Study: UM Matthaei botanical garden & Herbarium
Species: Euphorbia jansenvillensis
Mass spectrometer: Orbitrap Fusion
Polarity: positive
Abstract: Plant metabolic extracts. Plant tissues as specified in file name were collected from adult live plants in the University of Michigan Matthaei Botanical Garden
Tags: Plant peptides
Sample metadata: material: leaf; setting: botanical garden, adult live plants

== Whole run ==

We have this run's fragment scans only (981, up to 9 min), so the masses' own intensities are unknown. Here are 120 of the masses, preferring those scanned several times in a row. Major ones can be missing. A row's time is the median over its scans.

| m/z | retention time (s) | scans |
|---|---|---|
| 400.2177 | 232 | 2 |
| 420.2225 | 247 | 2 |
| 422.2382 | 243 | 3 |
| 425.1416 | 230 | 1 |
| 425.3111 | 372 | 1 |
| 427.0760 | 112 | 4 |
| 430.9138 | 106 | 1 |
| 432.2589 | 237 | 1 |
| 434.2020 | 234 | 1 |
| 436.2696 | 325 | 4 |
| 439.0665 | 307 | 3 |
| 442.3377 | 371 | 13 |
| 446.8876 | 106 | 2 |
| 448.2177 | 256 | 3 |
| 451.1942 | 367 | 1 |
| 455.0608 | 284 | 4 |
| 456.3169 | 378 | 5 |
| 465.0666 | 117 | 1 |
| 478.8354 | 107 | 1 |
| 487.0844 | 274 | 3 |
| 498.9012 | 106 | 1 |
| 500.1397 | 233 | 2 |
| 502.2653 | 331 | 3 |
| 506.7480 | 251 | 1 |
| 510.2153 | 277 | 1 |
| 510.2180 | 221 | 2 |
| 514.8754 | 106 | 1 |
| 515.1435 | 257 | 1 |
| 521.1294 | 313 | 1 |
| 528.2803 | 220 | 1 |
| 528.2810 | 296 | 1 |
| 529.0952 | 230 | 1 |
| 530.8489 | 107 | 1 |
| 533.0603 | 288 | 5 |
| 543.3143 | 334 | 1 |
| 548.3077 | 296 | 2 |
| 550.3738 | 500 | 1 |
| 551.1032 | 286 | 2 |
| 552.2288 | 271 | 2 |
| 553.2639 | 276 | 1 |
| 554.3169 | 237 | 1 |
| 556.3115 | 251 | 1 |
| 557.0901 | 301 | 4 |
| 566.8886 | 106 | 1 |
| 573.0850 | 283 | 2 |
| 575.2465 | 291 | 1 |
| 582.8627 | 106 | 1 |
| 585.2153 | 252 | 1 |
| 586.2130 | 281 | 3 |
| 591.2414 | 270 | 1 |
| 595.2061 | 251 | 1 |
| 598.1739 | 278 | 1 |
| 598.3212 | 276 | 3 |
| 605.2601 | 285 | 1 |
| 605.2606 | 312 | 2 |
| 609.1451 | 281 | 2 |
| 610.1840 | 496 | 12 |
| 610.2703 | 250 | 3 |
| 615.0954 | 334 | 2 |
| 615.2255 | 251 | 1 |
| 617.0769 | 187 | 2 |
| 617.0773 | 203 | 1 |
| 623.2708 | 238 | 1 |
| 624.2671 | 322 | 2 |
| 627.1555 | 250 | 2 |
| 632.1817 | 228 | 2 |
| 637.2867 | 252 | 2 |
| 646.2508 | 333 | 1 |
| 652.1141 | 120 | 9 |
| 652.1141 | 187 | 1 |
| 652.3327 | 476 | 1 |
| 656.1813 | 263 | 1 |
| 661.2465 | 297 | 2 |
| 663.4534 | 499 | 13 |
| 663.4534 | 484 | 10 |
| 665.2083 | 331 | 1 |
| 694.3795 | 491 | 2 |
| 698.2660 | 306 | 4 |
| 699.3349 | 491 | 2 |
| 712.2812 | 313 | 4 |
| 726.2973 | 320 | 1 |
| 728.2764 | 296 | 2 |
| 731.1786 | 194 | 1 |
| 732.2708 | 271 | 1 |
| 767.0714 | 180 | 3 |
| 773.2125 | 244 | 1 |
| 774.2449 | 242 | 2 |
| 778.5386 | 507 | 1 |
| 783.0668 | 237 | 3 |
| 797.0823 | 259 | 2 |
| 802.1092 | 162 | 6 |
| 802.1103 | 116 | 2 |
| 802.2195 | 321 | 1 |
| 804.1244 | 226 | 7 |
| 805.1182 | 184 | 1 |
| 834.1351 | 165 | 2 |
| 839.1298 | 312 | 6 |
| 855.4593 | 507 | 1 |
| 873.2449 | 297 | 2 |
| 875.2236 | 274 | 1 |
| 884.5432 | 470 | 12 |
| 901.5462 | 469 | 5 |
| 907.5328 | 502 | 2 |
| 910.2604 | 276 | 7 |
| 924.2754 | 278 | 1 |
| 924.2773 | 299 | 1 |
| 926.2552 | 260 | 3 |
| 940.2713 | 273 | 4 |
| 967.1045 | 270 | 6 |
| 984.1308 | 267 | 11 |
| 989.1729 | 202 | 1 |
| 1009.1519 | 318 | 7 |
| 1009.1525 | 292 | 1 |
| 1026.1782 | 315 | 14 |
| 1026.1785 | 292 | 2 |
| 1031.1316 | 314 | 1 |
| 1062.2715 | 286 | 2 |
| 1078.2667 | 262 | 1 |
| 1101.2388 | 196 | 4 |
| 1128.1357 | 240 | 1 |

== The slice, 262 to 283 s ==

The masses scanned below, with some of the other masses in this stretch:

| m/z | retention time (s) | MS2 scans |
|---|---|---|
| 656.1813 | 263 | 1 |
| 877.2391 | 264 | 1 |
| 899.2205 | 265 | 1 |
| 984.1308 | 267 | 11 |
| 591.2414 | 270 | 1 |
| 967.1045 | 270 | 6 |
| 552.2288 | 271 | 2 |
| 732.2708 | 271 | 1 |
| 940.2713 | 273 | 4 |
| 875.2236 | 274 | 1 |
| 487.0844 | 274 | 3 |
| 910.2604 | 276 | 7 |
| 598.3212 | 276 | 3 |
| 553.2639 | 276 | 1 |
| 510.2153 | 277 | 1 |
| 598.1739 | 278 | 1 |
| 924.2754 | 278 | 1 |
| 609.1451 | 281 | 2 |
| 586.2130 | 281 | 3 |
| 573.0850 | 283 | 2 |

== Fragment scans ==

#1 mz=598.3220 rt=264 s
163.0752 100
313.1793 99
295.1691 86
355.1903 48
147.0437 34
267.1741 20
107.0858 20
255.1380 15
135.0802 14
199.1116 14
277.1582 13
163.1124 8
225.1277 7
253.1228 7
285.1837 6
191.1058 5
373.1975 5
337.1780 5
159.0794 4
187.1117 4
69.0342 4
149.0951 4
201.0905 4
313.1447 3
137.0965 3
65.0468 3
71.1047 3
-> Ion C30H48NO11+, likely [M+NH4]+ of C30H44O11; structure open.
Assigned peaks: 313.1793 C20H25O3+; 295.1691 C20H23O2+; 285.1837 C19H25O2+; 277.1582 C20H21O+; 267.1741 C19H23O+; 255.1380 C17H19O2+; 253.1228 C17H17O2+; 225.1277 C16H17O+; 199.1116 C14H15O+; 191.1058 C12H15O2+; 187.1117 C13H15O+; 163.1124 C11H15O+; 163.0752 C10H11O2+; 147.0437 C9H7O2+; 135.0802 C9H11O+; 107.0858 C8H11+; 69.0342 C4H5O+

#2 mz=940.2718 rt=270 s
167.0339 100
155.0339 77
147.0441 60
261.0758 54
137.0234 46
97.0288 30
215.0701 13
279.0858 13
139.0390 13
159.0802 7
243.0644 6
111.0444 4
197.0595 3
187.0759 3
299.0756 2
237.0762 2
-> Best ion formula, uncertain: C39H51NNaO24+. This ion alone may not settle the call.
Assigned peaks: 279.0858 C14H15O6+; 261.0758 C14H13O5+; 243.0644 C14H11O4+; 215.0701 C13H11O3+; 167.0339 C8H7O4+; 159.0802 C11H11O+; 155.0339 C7H7O4+; 147.0441 C9H7O2+; 139.0390 C7H7O3+; 137.0234 C7H5O3+; 111.0444 C6H7O2+; 97.0288 C5H5O2+

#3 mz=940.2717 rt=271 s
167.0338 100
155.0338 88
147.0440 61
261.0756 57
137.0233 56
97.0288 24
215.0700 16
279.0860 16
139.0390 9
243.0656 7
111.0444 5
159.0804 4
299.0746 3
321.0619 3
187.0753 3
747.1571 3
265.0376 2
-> Best ion formula, uncertain: C39H51NNaO24+. This ion alone may not settle the call.
Assigned peaks: 279.0860 C14H15O6+; 261.0756 C14H13O5+; 243.0656 C14H11O4+; 215.0700 C13H11O3+; 167.0338 C8H7O4+; 155.0338 C7H7O4+; 147.0440 C9H7O2+; 139.0390 C7H7O3+; 137.0233 C7H5O3+; 111.0444 C6H7O2+; 97.0288 C5H5O2+

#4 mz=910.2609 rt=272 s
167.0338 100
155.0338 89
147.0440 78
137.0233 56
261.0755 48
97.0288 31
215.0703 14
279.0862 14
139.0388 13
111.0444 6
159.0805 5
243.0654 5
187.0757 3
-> Ion C40H48NO23+, likely [M+NH4]+ of C40H44O23; structure open.
Assigned peaks: 279.0862 C14H15O6+; 261.0755 C14H13O5+; 243.0654 C14H11O4+; 215.0703 C13H11O3+; 167.0338 C8H7O4+; 159.0805 C11H11O+; 155.0338 C7H7O4+; 147.0440 C9H7O2+; 139.0388 C7H7O3+; 137.0233 C7H5O3+; 111.0444 C6H7O2+; 97.0288 C5H5O2+

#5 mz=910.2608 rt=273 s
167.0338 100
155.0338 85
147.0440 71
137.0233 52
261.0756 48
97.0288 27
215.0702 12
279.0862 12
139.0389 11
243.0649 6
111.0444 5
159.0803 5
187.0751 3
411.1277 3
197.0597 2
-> Ion C40H48NO23+, likely [M+NH4]+ of C40H44O23; structure open.
Assigned peaks: 279.0862 C14H15O6+; 261.0756 C14H13O5+; 243.0649 C14H11O4+; 215.0702 C13H11O3+; 167.0338 C8H7O4+; 159.0803 C11H11O+; 155.0338 C7H7O4+; 147.0440 C9H7O2+; 139.0389 C7H7O3+; 137.0233 C7H5O3+; 111.0444 C6H7O2+; 97.0288 C5H5O2+

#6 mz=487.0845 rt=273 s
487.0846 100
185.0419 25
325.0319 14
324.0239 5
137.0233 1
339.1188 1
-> The ion is C21H20NaO12+. May be an in-source fragment.
Assigned peaks: 487.0846 C21H20NaO12+ (precursor); 325.0319 C15H10NaO7+; 324.0239 C15H9NaO7+•; 185.0419 C6H10NaO5+; 137.0233 C7H5O3+

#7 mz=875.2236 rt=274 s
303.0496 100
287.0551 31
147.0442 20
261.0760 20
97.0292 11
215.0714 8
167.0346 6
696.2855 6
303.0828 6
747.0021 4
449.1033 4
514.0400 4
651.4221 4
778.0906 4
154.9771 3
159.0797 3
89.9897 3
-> Best ion formula, uncertain: C40H43O22+.
Assigned peaks: 449.1033 C28H17O6+; 303.0496 C15H11O7+; 287.0551 C15H11O6+; 261.0760 C14H13O5+; 215.0714 C13H11O3+; 167.0346 C8H7O4+; 147.0442 C9H7O2+; 97.0292 C5H5O2+

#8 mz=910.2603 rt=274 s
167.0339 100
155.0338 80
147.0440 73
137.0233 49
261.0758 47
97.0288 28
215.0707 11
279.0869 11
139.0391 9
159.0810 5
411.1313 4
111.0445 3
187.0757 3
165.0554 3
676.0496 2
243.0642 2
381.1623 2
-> Ion C40H48NO23+, likely [M+NH4]+ of C40H44O23; structure open.
Assigned peaks: 279.0869 C14H15O6+; 261.0758 C14H13O5+; 215.0707 C13H11O3+; 167.0339 C8H7O4+; 159.0810 C11H11O+; 155.0338 C7H7O4+; 147.0440 C9H7O2+; 139.0391 C7H7O3+; 137.0233 C7H5O3+; 97.0288 C5H5O2+

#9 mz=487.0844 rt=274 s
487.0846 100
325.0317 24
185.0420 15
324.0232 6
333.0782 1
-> The ion is C21H20NaO12+. May be an in-source fragment.
Assigned peaks: 487.0846 C21H20NaO12+ (precursor); 325.0317 C15H10NaO7+; 324.0232 C15H9NaO7+•; 185.0420 C6H10NaO5+

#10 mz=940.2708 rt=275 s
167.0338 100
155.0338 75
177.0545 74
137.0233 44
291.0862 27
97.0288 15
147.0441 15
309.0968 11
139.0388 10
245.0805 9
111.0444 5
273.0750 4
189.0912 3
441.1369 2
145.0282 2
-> By mass alone: 111.0444 C6H7O2+, 97.0288 C5H5O2+.

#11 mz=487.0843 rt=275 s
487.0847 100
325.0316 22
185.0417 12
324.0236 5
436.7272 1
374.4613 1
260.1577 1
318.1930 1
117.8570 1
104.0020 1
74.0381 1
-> The ion is C21H20NaO12+. Likely class: Flavonoids. May be an in-source fragment.
Assigned peaks: 487.0847 C21H20NaO12+ (precursor); 325.0316 C15H10NaO7+; 324.0236 C15H9NaO7+•; 185.0417 C6H10NaO5+

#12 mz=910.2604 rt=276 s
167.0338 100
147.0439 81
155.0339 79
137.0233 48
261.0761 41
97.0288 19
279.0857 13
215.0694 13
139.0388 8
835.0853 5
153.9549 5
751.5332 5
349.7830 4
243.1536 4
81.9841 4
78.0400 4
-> Ion C40H48NO23+, likely [M+NH4]+ of C40H44O23; structure open.
Assigned peaks: 279.0857 C14H15O6+; 261.0761 C14H13O5+; 215.0694 C13H11O3+; 167.0338 C8H7O4+; 155.0339 C7H7O4+; 147.0439 C9H7O2+; 139.0388 C7H7O3+; 137.0233 C7H5O3+; 97.0288 C5H5O2+

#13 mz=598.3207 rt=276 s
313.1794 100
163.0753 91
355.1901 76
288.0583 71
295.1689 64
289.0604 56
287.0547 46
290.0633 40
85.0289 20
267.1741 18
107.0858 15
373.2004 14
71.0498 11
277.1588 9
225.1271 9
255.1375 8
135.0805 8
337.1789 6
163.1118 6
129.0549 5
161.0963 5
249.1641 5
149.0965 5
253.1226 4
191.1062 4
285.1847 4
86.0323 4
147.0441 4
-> Ion C30H48NO11+, likely [M+NH4]+ of C30H44O11; structure open.
Assigned peaks: 373.2004 C22H29O5+; 313.1794 C20H25O3+; 295.1689 C20H23O2+; 290.0633 C11H14O9+•; 287.0547 C15H11O6+; 285.1847 C19H25O2+; 277.1588 C20H21O+; 267.1741 C19H23O+; 255.1375 C17H19O2+; 253.1226 C17H17O2+; 249.1641 C19H21+; 225.1271 C16H17O+; 191.1062 C12H15O2+; 163.1118 C11H15O+; 163.0753 C10H11O2+; 161.0963 C11H13O+; 149.0965 C10H13O+; 135.0805 C9H11O+; 129.0549 C6H9O3+; 107.0858 C8H11+; 85.0289 C4H5O2+; 71.0498 C4H7O+

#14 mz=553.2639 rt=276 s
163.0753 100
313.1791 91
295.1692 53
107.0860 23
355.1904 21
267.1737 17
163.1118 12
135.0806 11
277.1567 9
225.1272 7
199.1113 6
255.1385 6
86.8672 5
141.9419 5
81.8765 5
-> Ion C28H41O11+, likely [M+H]+ of C28H40O11; structure open. Likely class: Prenol lipids.
Chance of each structure for C28H40O11 [M+H]+: C=C1C(O)CC(OC(C)=O)C2(C)C(OC(C)=O)C(OC(C)=O)C3=C(C)C(O)CC3(C(C)(C)O)C(OC(C)=O)C12, p=0.15; none of these, p=0.85
Assigned peaks: 355.1904 C22H27O4+; 313.1791 C20H25O3+; 295.1692 C20H23O2+; 267.1737 C19H23O+; 255.1385 C17H19O2+; 225.1272 C16H17O+; 199.1113 C14H15O+; 163.1118 C11H15O+; 163.0753 C10H11O2+; 135.0806 C9H11O+; 107.0860 C8H11+

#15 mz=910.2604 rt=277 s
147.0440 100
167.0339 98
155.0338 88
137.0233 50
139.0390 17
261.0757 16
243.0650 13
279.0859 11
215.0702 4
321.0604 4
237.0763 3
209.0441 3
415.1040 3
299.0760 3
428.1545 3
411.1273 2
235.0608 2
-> Ion C40H48NO23+, likely [M+NH4]+ of C40H44O23; structure open.
Assigned peaks: 279.0859 C14H15O6+; 261.0757 C14H13O5+; 243.0650 C14H11O4+; 215.0702 C13H11O3+; 167.0339 C8H7O4+; 155.0338 C7H7O4+; 147.0440 C9H7O2+; 139.0390 C7H7O3+; 137.0233 C7H5O3+

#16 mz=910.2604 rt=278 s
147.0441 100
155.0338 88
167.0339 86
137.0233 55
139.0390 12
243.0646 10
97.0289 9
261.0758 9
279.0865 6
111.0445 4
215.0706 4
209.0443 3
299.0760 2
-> Ion C40H48NO23+, likely [M+NH4]+ of C40H44O23; structure open.
Assigned peaks: 279.0865 C14H15O6+; 261.0758 C14H13O5+; 243.0646 C14H11O4+; 167.0339 C8H7O4+; 155.0338 C7H7O4+; 147.0441 C9H7O2+; 139.0390 C7H7O3+; 137.0233 C7H5O3+; 97.0289 C5H5O2+

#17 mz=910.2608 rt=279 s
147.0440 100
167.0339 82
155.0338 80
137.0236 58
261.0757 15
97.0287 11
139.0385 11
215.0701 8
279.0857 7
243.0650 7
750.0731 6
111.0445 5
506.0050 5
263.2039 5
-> Ion C40H48NO23+, likely [M+NH4]+ of C40H44O23; structure open.
Assigned peaks: 506.0050 C16H12NO18+; 279.0857 C14H15O6+; 261.0757 C14H13O5+; 243.0650 C14H11O4+; 215.0701 C13H11O3+; 167.0339 C8H7O4+; 155.0338 C7H7O4+; 147.0440 C9H7O2+; 139.0385 C7H7O3+; 137.0236 C7H5O3+; 111.0445 C6H7O2+; 97.0287 C5H5O2+

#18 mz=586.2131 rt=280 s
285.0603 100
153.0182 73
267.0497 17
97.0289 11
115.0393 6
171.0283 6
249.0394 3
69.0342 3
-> Ion C26H36NO14+, likely [M+NH4]+ of C26H32O14; structure open.
Assigned peaks: 285.0603 C12H13O8+; 267.0497 C12H11O7+; 171.0283 C7H7O5+; 153.0182 C7H5O4+; 115.0393 C5H7O3+; 97.0289 C5H5O2+

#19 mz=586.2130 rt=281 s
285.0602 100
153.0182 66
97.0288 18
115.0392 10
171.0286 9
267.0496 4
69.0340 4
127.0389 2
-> Ion C26H36NO14+, likely [M+NH4]+ of C26H32O14; structure open.
Assigned peaks: 285.0602 C12H13O8+; 267.0496 C12H11O7+; 171.0286 C7H7O5+; 153.0182 C7H5O4+; 115.0392 C5H7O3+; 97.0288 C5H5O2+

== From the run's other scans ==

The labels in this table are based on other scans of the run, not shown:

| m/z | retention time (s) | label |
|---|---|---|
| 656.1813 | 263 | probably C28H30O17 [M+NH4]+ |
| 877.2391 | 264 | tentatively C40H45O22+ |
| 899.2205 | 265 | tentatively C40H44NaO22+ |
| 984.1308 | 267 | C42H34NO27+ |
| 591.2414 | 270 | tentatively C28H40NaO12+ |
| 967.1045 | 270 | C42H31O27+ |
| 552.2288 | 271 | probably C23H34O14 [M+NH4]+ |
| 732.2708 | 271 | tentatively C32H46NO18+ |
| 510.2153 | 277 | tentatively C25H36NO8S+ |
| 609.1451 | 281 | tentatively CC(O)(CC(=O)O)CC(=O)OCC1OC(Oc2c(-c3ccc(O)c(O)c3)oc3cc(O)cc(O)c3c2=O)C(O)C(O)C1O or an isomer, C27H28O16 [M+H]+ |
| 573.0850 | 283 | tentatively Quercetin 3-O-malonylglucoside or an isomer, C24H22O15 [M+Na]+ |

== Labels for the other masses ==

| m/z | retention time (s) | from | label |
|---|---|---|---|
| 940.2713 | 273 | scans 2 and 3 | tentatively C39H51NNaO24+ |
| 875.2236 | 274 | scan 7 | tentatively C40H43O22+ |
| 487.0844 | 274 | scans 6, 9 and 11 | C21H20NaO12+ |
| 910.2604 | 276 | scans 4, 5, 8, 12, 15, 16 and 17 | probably C40H44O23 [M+NH4]+ |
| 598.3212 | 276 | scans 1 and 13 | probably C30H44O11 [M+NH4]+ |
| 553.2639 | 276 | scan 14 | probably C28H40O11 [M+H]+ |
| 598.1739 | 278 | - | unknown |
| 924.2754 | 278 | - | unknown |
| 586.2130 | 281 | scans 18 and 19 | probably C26H32O14 [M+NH4]+ |